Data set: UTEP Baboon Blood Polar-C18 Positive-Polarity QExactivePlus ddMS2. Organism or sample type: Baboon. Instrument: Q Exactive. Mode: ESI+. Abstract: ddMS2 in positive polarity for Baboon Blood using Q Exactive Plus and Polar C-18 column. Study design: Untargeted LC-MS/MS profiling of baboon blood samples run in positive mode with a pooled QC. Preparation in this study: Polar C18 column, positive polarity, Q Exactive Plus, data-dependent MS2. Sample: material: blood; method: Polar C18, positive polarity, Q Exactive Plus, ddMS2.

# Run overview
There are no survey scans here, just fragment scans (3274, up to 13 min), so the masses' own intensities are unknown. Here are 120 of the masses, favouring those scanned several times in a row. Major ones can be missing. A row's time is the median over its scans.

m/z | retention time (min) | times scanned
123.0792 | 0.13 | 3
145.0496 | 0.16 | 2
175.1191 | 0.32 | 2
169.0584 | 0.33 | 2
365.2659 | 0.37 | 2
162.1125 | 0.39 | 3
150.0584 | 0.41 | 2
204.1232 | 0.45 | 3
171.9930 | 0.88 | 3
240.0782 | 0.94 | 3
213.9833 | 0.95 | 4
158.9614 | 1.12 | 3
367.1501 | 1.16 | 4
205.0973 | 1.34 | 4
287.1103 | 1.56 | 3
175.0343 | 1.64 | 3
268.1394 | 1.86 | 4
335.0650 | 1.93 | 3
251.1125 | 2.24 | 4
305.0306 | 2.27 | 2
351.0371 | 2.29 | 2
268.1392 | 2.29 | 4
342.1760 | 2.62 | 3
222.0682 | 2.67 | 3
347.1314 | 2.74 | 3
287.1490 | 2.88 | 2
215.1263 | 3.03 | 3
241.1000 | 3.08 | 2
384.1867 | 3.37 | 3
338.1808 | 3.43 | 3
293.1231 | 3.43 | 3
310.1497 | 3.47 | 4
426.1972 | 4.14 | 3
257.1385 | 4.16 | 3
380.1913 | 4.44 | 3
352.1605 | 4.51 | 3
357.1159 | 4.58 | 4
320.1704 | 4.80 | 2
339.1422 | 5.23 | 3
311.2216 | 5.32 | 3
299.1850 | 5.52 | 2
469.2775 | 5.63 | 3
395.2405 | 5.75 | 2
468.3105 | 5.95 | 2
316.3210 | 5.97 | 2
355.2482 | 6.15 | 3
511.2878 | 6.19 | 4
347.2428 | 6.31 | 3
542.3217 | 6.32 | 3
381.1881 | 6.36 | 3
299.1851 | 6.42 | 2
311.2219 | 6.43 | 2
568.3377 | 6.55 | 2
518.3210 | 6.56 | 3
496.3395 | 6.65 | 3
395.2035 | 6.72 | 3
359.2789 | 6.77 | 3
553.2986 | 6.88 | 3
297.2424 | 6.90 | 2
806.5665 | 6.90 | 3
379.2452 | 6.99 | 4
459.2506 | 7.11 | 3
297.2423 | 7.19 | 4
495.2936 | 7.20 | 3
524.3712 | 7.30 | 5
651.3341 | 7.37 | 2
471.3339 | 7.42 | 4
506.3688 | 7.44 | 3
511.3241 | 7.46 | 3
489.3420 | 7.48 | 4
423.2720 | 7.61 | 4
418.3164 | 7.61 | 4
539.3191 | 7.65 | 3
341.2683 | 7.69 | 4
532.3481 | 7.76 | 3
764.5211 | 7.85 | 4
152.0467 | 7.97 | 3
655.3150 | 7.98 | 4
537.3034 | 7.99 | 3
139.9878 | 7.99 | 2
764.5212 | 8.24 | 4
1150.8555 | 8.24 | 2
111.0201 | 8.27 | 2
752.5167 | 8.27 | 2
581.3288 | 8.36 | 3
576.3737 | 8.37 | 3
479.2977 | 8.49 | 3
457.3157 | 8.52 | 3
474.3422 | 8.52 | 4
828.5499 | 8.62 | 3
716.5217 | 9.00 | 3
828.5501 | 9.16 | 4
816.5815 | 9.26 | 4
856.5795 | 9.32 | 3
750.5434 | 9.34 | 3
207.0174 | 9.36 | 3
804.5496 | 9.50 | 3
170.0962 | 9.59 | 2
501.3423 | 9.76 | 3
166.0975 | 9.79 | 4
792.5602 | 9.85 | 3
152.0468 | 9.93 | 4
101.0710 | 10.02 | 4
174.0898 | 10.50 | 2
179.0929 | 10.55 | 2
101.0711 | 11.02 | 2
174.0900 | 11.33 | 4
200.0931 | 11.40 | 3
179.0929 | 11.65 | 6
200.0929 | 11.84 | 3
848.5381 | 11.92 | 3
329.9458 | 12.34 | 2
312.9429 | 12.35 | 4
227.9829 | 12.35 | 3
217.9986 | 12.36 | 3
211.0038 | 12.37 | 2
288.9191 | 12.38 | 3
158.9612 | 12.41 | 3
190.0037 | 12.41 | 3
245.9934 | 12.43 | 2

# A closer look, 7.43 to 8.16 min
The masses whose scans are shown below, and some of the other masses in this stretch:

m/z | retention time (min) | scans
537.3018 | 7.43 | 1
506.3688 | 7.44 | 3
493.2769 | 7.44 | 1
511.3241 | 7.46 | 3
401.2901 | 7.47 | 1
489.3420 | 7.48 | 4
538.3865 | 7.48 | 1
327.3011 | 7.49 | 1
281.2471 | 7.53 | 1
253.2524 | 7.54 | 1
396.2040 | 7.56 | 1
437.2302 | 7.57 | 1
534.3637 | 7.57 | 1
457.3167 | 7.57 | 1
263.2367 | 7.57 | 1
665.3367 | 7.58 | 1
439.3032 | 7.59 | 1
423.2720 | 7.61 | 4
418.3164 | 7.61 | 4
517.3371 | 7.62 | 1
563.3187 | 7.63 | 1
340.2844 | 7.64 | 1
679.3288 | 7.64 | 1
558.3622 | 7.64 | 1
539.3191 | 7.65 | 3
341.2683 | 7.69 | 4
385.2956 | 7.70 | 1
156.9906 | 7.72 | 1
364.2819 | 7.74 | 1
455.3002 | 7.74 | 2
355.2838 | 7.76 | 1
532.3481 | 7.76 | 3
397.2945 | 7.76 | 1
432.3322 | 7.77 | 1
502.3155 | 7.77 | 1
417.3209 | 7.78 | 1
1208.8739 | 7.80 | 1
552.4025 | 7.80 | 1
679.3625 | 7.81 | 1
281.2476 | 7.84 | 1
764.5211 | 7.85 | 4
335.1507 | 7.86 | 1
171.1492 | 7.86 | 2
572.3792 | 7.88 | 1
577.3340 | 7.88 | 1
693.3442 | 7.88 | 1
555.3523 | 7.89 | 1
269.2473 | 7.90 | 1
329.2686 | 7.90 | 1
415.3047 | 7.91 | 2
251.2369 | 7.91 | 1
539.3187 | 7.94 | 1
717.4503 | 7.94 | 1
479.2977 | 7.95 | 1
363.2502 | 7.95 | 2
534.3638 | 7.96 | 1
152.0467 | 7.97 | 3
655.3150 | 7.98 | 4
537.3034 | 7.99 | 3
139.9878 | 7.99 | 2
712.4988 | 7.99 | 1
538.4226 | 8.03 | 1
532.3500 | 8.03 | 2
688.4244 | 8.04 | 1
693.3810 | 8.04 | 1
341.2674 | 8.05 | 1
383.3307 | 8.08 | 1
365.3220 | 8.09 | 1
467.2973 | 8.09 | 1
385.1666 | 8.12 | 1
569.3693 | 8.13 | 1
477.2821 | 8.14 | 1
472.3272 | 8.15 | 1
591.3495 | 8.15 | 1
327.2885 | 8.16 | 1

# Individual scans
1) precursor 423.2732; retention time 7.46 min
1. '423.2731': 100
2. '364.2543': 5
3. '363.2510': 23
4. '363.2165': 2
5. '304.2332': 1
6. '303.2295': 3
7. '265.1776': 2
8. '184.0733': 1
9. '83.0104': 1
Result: Ion C22H40NaO6+, likely [M+Na]+ of C22H40O6; structure open. A better scan would help confirm this.
Peaks: 423.2731 C22H40NaO6+ (precursor) | 363.2510 C20H36NaO4+ | 303.2295 C18H32NaO2+ | 265.1776 C14H26NaO3+ | 83.0104 C2H4NaO2+

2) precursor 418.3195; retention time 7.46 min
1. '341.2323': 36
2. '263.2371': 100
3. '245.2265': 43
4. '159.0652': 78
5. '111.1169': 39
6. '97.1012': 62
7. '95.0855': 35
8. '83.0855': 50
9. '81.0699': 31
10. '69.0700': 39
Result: Elutes with scan 1, and together they fit one molecule, C22H40O6, as [M+Na]+ there and [M+NH4]+ here. Going by this scan only: By mass alone: 159.0652 C7H11O4+, 111.1169 C8H15+, 97.1012 C7H13+, 95.0855 C7H11+, 83.0855 C6H11+, 81.0699 C6H9+, 69.0700 C5H9+.

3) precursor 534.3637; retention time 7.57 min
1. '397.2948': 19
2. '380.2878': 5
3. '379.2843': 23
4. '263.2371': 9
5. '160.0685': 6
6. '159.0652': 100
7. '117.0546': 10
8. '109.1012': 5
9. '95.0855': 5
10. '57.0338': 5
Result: Ion C27H52NO9+, likely [M+NH4]+ of C27H48O9; structure open.
Peaks: 397.2948 C23H41O5+ | 263.2371 C18H31O+ | 159.0652 C7H11O4+ | 117.0546 C5H9O3+ | 109.1012 C8H13+ | 95.0855 C7H11+ | 57.0338 C3H5O+

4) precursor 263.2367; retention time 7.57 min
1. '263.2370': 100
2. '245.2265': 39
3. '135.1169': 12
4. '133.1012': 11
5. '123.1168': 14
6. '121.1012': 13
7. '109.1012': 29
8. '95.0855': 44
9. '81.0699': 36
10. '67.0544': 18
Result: The ion is C18H31O+. Class: Fatty Acyls. May be an in-source fragment.
Peaks: 263.2370 C18H31O+ (precursor) | 245.2265 C18H29+ | 135.1169 C10H15+ | 133.1012 C10H13+ | 123.1168 C9H15+ | 121.1012 C9H13+ | 109.1012 C8H13+ | 95.0855 C7H11+ | 81.0699 C6H9+ | 67.0544 C5H7+

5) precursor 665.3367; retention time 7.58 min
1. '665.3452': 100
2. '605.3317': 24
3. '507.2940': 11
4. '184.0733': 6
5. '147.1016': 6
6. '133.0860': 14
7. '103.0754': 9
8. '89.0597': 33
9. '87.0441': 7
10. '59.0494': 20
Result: By mass alone: 147.1016 C7H15O3+, 133.0860 C6H13O3+, 103.0754 C5H11O2+, 89.0597 C4H9O2+, 87.0441 C4H7O2+, 59.0494 C3H7O+. Possible markers: 133.0860 (polyethylene glycol unit), 89.0597 (polyethylene glycol unit).

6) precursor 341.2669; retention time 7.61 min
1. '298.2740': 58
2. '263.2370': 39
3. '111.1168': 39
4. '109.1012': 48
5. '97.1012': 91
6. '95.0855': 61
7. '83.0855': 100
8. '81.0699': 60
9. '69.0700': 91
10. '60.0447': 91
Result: The ion is C20H37O4+.
Peaks: 263.2370 C18H31O+ | 111.1168 C8H15+ | 109.1012 C8H13+ | 97.1012 C7H13+ | 95.0855 C7H11+ | 83.0855 C6H11+ | 81.0699 C6H9+ | 69.0700 C5H9+

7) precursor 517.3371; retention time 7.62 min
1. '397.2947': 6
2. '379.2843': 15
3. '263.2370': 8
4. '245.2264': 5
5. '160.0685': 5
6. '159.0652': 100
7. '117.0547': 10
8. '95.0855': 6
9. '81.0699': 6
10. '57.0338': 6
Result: Elutes with scan 3, and together they fit one molecule, C27H48O9, as [M+NH4]+ there and [M+H]+ here. The ion is then C27H49O9+.
Peaks: 397.2947 C23H41O5+ | 379.2843 C23H39O4+ | 263.2370 C18H31O+ | 245.2264 C18H29+ | 159.0652 C7H11O4+ | 117.0547 C5H9O3+ | 95.0855 C7H11+ | 81.0699 C6H9+ | 57.0338 C3H5O+

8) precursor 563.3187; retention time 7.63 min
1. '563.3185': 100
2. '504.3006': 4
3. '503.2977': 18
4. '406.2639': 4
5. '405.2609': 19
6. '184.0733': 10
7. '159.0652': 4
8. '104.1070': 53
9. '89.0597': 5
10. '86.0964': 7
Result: Mass differences fit C2H4O2 to 503.2977. By mass alone: 104.1070 C5H14NO+, 89.0597 C4H9O2+, 86.0964 C5H12N+. Possible markers: 104.1070 (choline).

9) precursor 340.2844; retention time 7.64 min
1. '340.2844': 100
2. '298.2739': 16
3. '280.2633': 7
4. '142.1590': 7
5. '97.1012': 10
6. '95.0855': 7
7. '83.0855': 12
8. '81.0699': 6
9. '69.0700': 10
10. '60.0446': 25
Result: Ion C20H38NO3+, likely [M+H]+ of C20H37NO3; structure open.
Peaks: 340.2844 C20H38NO3+ (precursor) | 298.2739 C18H36NO2+ | 280.2633 C18H34NO+ | 142.1590 C9H20N+ | 97.1012 C7H13+ | 95.0855 C7H11+ | 83.0855 C6H11+ | 81.0699 C6H9+ | 69.0700 C5H9+ | 60.0446 C2H6NO+

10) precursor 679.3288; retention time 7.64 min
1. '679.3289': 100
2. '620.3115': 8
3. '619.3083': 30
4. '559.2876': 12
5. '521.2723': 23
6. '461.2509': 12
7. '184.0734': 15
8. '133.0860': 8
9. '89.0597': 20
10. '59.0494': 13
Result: Mass differences fit C2H4O2 to 619.3083. By mass alone: 133.0860 C6H13O3+, 89.0597 C4H9O2+, 59.0494 C3H7O+. Possible markers: 133.0860 (polyethylene glycol unit), 89.0597 (polyethylene glycol unit).

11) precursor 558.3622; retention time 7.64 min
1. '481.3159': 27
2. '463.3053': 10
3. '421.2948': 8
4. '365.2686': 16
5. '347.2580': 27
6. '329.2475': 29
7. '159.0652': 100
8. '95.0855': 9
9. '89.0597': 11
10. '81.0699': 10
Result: The ion is C29H52NO9+. This ion alone may not settle the call.
Peaks: 481.3159 C27H45O7+ | 463.3053 C27H43O6+ | 421.2948 C25H41O5+ | 365.2686 C22H37O4+ | 347.2580 C22H35O3+ | 159.0652 C7H11O4+ | 95.0855 C7H11+ | 89.0597 C4H9O2+ | 81.0699 C6H9+

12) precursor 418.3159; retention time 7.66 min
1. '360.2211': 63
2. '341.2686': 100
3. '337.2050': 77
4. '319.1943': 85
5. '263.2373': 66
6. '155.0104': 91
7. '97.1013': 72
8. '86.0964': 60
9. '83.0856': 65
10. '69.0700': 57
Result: This mass peaks at the same time as that of scan 1, and together they fit one molecule, C22H40O6, as [M+Na]+ there and [M+NH4]+ here. The ion is then C22H44NO6+.
Peaks: 341.2686 C20H37O4+ | 97.1013 C7H13+ | 83.0856 C6H11+ | 69.0700 C5H9+

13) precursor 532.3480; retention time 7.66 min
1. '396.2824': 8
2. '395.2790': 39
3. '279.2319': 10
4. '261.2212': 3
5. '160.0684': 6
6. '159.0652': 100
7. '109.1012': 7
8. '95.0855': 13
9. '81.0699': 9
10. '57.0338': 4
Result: Ion C27H50NO9+, likely [M+NH4]+ of C27H46O9; structure open.
Peaks: 395.2790 C23H39O5+ | 279.2319 C18H31O2+ | 159.0652 C7H11O4+ | 109.1012 C8H13+ | 95.0855 C7H11+ | 81.0699 C6H9+

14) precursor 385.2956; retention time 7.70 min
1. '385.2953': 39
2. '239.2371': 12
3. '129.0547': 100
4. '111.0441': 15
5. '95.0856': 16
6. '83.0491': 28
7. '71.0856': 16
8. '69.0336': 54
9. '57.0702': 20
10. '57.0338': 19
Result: Tentatively Span 40, CCCCCCCCCCCCCCCC(=O)OCC(O)C1OCC(O)C1O or a related isomer (C22H42O6, [M+H-H2O]+). Class: Fatty Acyls.
Peaks: 385.2953 C22H41O5+ (precursor) | 239.2371 C16H31O+ | 129.0547 C6H9O3+ | 111.0441 C6H7O2+ | 95.0856 C7H11+ | 83.0491 C5H7O+ | 71.0856 C5H11+ | 69.0336 C4H5O+ | 57.0702 C4H9+ | 57.0338 C3H5O+

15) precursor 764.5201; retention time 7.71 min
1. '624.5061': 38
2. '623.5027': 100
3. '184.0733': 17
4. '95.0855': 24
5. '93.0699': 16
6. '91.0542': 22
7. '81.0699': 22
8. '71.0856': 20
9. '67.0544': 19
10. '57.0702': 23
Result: The ion is C43H75NO8P+. Class: Glycerophospholipids.
Peaks: 623.5027 C41H67O4+ | 184.0733 C5H15NO4P+ | 95.0855 C7H11+ | 93.0699 C7H9+ | 91.0542 C7H7+ | 81.0699 C6H9+ | 71.0856 C5H11+ | 67.0544 C5H7+ | 57.0702 C4H9+

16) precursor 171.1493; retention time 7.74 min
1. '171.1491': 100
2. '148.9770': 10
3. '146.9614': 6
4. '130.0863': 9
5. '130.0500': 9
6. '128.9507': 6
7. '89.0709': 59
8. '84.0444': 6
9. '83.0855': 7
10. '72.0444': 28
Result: Ion C9H19N2O+, likely [M+H]+ of C9H18N2O; structure open.
Peaks: 171.1491 C9H19N2O+ (precursor) | 89.0709 C3H9N2O+ | 84.0444 C4H6NO+ | 83.0855 C6H11+ | 72.0444 C3H6NO+
Chance of each structure for C9H18N2O [M+H]+: 3-Cyclohexyl-1,1-dimethylurea, CN(C)C(=O)NC1CCCCC1: 0.40 | not listed: 0.60

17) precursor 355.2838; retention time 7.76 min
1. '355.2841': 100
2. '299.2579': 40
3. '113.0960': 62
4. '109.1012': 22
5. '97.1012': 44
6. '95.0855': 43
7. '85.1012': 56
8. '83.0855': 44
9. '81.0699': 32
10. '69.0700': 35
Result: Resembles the [M+H-H2O]+ spectrum of MG 16:1 (m/z 311.2581); the precursor differs by +C2H4O. (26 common, 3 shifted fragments) That gives C21H39O4+. Treat the relationship as a lead only.
Peaks: 355.2841 C21H39O4+ (precursor) | 113.0960 C7H13O+ | 109.1012 C8H13+ | 97.1012 C7H13+ | 95.0855 C7H11+ | 85.1012 C6H13+ | 83.0855 C6H11+ | 81.0699 C6H9+ | 69.0700 C5H9+

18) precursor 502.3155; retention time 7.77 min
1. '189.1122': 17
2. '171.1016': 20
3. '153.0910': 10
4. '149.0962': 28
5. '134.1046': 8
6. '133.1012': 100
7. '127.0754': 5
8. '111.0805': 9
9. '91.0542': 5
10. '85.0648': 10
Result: C29H40O6, [M+NH4]+: CCCc1ccc(C2OC(C(O)CO)C3OC(c4ccc(CCC)cc4)OC(CCC)C3O2)cc1 or an isomer (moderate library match). Compound class: Benzenoids > Benzene and substituted derivatives.
Peaks: 189.1122 C9H17O4+ | 171.1016 C9H15O3+ | 153.0910 C9H13O2+ | 149.0962 C10H13O+ | 133.1012 C10H13+ | 91.0542 C7H7+ | 85.0648 C5H9O+

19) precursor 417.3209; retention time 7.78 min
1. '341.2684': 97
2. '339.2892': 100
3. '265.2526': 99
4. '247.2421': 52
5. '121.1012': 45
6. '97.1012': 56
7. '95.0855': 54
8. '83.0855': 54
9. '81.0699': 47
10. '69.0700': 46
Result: Ion C23H45O6+, likely [M+H]+ of C23H44O6; structure open.
Peaks: 341.2684 C20H37O4+ | 339.2892 C21H39O3+ | 265.2526 C18H33O+ | 121.1012 C9H13+ | 97.1012 C7H13+ | 95.0855 C7H11+ | 83.0855 C6H11+ | 81.0699 C6H9+ | 69.0700 C5H9+

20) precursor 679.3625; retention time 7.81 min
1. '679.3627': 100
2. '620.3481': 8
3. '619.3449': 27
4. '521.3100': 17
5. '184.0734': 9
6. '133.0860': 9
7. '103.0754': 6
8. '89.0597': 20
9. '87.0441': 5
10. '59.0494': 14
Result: By mass alone: 133.0860 C6H13O3+, 103.0754 C5H11O2+, 89.0597 C4H9O2+, 87.0441 C4H7O2+, 59.0494 C3H7O+. Possible markers: 133.0860 (polyethylene glycol unit), 89.0597 (polyethylene glycol unit).

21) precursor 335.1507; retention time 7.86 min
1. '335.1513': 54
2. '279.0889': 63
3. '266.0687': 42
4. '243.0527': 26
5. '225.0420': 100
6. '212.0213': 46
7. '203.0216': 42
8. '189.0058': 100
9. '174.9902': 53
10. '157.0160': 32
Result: Mass differences fit C4H8 to 279.0889.

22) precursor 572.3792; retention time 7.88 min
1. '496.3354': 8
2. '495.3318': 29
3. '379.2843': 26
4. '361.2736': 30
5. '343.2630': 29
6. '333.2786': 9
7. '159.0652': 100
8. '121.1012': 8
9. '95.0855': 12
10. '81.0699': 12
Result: Ion C30H54NO9+, likely [M+NH4]+ of C30H50O9; structure open.
Peaks: 495.3318 C28H47O7+ | 379.2843 C23H39O4+ | 361.2736 C23H37O3+ | 333.2786 C22H37O2+ | 159.0652 C7H11O4+ | 121.1012 C9H13+ | 95.0855 C7H11+ | 81.0699 C6H9+

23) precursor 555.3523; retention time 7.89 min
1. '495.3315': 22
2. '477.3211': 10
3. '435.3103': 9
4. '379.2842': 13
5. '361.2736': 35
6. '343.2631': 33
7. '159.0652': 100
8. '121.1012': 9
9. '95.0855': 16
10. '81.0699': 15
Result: Elutes with scan 22, and together they fit one molecule, C30H50O9, as [M+NH4]+ there and [M+H]+ here. The ion is then C30H51O9+.
Peaks: 495.3315 C28H47O7+ | 477.3211 C28H45O6+ | 435.3103 C26H43O5+ | 379.2842 C23H39O4+ | 361.2736 C23H37O3+ | 343.2631 C23H35O2+ | 159.0652 C7H11O4+ | 121.1012 C9H13+ | 95.0855 C7H11+ | 81.0699 C6H9+

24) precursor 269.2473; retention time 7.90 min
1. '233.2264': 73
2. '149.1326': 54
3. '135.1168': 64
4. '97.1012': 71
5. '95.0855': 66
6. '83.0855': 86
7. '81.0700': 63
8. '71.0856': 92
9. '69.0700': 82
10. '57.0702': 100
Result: The ion is C17H33O2+. Class: Fatty Acyls.
Peaks: 233.2264 C17H29+ | 135.1168 C10H15+ | 97.1012 C7H13+ | 95.0855 C7H11+ | 83.0855 C6H11+ | 81.0700 C6H9+ | 71.0856 C5H11+ | 69.0700 C5H9+ | 57.0702 C4H9+

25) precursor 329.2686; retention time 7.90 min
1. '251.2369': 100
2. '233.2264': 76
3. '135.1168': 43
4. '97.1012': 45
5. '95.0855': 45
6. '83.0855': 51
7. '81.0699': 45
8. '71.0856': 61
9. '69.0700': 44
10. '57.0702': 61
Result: Ion C19H37O4+, likely [M+H]+ of C19H36O4; structure open.
Peaks: 251.2369 C17H31O+ | 233.2264 C17H29+ | 135.1168 C10H15+ | 97.1012 C7H13+ | 95.0855 C7H11+ | 83.0855 C6H11+ | 81.0699 C6H9+ | 71.0856 C5H11+ | 69.0700 C5H9+ | 57.0702 C4H9+

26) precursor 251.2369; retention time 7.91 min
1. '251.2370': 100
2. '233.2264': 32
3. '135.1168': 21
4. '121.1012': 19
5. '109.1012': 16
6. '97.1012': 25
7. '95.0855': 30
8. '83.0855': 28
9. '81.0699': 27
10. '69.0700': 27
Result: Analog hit: FA 18:1 | [M+H-H2O]+ | delta -14.0157 | -CH2. (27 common, 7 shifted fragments) Ion formula C17H31O+.
Peaks: 251.2370 C17H31O+ (precursor) | 233.2264 C17H29+ | 135.1168 C10H15+ | 121.1012 C9H13+ | 109.1012 C8H13+ | 97.1012 C7H13+ | 95.0855 C7H11+ | 83.0855 C6H11+ | 81.0699 C6H9+ | 69.0700 C5H9+

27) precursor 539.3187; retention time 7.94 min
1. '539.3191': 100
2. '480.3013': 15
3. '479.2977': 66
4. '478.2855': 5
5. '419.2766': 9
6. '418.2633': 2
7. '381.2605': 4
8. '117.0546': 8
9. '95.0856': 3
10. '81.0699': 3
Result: Ion C27H48NaO9+, likely [M+Na]+ of C27H48O9; structure open.
Peaks: 539.3191 C27H48NaO9+ (precursor) | 479.2977 C25H44NaO7+ | 419.2766 C23H40NaO5+ | 381.2605 C20H38NaO5+ | 117.0546 C5H9O3+ | 95.0856 C7H11+

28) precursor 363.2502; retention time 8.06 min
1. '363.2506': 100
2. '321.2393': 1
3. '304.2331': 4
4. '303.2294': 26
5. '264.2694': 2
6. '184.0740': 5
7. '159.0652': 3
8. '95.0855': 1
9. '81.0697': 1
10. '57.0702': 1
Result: Ion C20H36NaO4+, likely [M+Na]+ of C20H36O4; structure open. Class: Fatty Acyls.
Peaks: 363.2506 C20H36NaO4+ (precursor) | 303.2294 C18H32NaO2+ | 159.0652 C7H11O4+ | 81.0697 C6H9+
Chance of each structure for C20H36O4 [M+Na]+: 12-acetyloxyoctadec-9-enoic acid, CCCCCCC(CC=CCCCCCCCC(=O)O)OC(C)=O: 0.11 | 8-acetyloxyoctadec-9-enoic acid, CCCCCCCCC=CC(CCCCCCC(=O)O)OC(C)=O: 0.07 | CCCCCCC(C)C(C)CC(CC1CCCC(=O)O1)OC(C)=O (in silico): 0.03 | not listed: 0.79

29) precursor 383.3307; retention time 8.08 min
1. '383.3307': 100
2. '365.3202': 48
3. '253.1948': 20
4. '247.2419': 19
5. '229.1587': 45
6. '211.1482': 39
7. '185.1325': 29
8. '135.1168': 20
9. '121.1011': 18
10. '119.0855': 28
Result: The ion is C27H43O+. Class: Steroids and steroid derivatives.
Peaks: 383.3307 C27H43O+ (precursor) | 365.3202 C27H41+ | 253.1948 C19H25+ | 247.2419 C18H31+ | 229.1587 C16H21O+ | 211.1482 C16H19+ | 185.1325 C14H17+ | 135.1168 C10H15+ | 121.1011 C9H13+ | 119.0855 C9H11+

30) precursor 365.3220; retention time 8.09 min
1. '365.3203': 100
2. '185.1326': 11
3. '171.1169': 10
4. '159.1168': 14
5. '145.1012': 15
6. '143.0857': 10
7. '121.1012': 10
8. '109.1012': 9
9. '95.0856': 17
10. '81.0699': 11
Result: By mass alone: 171.1169 C13H15+, 159.1168 C12H15+, 145.1012 C11H13+, 143.0857 C11H11+, 121.1012 C9H13+, 109.1012 C8H13+, 95.0856 C7H11+, 81.0699 C6H9+.

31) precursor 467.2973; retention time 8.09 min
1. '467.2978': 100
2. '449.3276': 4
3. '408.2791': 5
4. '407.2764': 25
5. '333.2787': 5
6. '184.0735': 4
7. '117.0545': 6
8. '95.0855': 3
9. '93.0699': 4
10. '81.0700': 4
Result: Mass differences fit C2H4O2 to 407.2764. By mass alone: 117.0545 C5H9O3+, 95.0855 C7H11+, 93.0699 C7H9+, 81.0700 C6H9+. Formula candidates: C24H44NaO7+ 0.15.

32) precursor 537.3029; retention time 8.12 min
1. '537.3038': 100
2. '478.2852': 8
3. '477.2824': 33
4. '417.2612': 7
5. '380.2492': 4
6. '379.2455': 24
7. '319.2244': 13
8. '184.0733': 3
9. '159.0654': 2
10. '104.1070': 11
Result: Ion C27H46NaO9+, likely [M+Na]+ of C27H46O9; structure open.
Peaks: 537.3038 C27H46NaO9+ (precursor) | 477.2824 C25H42NaO7+ | 417.2612 C23H38NaO5+ | 379.2455 C20H36NaO5+ | 319.2244 C18H32NaO3+ | 159.0654 C7H11O4+

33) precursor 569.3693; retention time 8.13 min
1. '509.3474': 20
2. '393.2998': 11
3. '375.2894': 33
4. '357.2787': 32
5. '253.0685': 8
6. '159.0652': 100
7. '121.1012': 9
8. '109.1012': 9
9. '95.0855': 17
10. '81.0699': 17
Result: Best ion formula, uncertain: C31H53O9+.
Peaks: 509.3474 C29H49O7+ | 393.2998 C24H41O4+ | 375.2894 C24H39O3+ | 357.2787 C24H37O2+ | 159.0652 C7H11O4+ | 121.1012 C9H13+ | 109.1012 C8H13+ | 95.0855 C7H11+ | 81.0699 C6H9+

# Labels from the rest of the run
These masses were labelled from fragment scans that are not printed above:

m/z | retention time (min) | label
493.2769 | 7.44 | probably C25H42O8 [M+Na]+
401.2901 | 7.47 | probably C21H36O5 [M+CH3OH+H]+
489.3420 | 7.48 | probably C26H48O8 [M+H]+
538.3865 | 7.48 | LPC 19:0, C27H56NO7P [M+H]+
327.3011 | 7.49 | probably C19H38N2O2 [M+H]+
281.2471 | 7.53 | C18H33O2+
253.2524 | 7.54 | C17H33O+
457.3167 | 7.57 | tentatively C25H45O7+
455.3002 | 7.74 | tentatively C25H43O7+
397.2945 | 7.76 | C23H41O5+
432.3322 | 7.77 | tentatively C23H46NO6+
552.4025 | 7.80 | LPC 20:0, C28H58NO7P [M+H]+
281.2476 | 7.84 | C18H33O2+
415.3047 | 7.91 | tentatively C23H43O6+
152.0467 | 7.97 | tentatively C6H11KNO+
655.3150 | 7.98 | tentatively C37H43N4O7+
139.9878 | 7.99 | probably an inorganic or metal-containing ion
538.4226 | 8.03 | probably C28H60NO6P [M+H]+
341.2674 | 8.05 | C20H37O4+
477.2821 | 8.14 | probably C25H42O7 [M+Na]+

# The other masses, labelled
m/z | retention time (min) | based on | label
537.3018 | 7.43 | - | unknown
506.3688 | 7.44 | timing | probably [M+NH4]+ of the molecule that gives 489.3420 (C26H48O8)
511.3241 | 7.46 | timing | probably [M+Na]+ of the molecule that gives 489.3420 (C26H48O8)
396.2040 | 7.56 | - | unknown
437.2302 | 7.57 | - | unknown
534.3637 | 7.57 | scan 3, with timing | probably [M+NH4]+ of the molecule that gives 517.3371 (C27H48O9)
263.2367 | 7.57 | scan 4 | C18H31O+
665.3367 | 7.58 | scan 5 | unknown
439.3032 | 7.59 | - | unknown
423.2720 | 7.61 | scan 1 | probably C22H40O6 [M+Na]+
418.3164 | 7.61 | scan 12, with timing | probably [M+NH4]+ of the molecule that gives 423.2720 (C22H40O6)
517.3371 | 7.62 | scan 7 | probably C27H48O9 [M+H]+
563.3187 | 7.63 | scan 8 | unknown
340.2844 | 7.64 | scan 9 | probably C20H37NO3 [M+H]+
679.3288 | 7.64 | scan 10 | unknown
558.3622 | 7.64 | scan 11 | probably C29H52NO9+
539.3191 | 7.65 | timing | probably [M+Na]+ of the molecule that gives 517.3371 (C27H48O9)
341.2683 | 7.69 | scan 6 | C20H37O4+
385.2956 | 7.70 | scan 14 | tentatively Span 40 or an isomer, C22H42O6 [M+H-H2O]+, usually a lab contaminant
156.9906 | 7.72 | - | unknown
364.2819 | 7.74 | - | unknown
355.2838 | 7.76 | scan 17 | C21H39O4+
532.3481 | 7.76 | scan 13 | probably C27H46O9 [M+NH4]+
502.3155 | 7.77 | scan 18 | tentatively CCCc1ccc(C2OC(C(O)CO)C3OC(c4ccc(CCC)cc4)OC(CCC)C3O2)cc1 or an isomer, C29H40O6 [M+NH4]+
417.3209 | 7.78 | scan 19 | probably C23H44O6 [M+H]+
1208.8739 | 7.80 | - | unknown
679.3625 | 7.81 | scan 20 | unknown
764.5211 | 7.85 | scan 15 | C43H75NO8P+
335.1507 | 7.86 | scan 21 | unknown
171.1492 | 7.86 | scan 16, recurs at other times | probably C9H18N2O [M+H]+ (perhaps background, or a peak's tail)
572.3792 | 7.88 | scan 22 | probably C30H50O9 [M+NH4]+
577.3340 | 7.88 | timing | probably [M+Na]+ of the molecule that gives 572.3792 (C30H50O9)
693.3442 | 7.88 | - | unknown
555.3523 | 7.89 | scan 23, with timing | probably [M+H]+ of the molecule that gives 572.3792 (C30H50O9)
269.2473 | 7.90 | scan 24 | C17H33O2+
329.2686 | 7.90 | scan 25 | probably C19H36O4 [M+H]+
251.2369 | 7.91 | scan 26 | C17H31O+
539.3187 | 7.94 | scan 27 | probably C27H48O9 [M+Na]+
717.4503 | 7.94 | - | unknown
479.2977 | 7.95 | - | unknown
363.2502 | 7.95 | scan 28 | probably C20H36O4 [M+Na]+
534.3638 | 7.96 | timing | probably [M+NH4]+ of the molecule that gives 539.3187 (C27H48O9)
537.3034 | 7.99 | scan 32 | probably C27H46O9 [M+Na]+
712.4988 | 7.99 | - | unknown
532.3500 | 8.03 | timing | probably [M+NH4]+ of the molecule that gives 537.3034 (C27H46O9)
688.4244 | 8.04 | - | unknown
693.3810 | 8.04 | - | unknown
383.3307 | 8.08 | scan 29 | C27H43O+
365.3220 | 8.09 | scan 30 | unknown
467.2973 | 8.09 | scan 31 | unknown
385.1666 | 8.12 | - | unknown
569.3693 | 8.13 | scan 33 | tentatively C31H53O9+
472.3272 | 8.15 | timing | probably [M+NH4]+ of the molecule that gives 477.2821 (C25H42O7)
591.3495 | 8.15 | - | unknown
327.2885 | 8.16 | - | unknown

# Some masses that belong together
- At 7.48 min, 3 masses probably come from one molecule, C26H48O8: 489.3420 [M+H]+, 511.3241 [M+Na]+ and 506.3688 [M+NH4]+.
- At 7.61 min, 2 masses probably come from one molecule, C22H40O6: 423.2720 [M+Na]+ and 418.3164 [M+NH4]+.
- At 7.62 min, 3 masses probably come from one molecule, C27H48O9: 517.3371 [M+H]+, 539.3191 [M+Na]+ and 534.3637 [M+NH4]+.
- At 7.88 min, 3 masses probably come from one molecule, C30H50O9: 572.3792 [M+NH4]+, 555.3523 [M+H]+ and 577.3340 [M+Na]+.
- At 7.94 min, 2 masses probably come from one molecule, C27H48O9: 539.3187 [M+Na]+ and 534.3638 [M+NH4]+.
- At 7.99 min, 2 masses probably come from one molecule, C27H46O9: 537.3034 [M+Na]+ and 532.3500 [M+NH4]+.
- At 8.14 min, 2 masses probably come from one molecule, C25H42O7: 477.2821 [M+Na]+ and 472.3272 [M+NH4]+.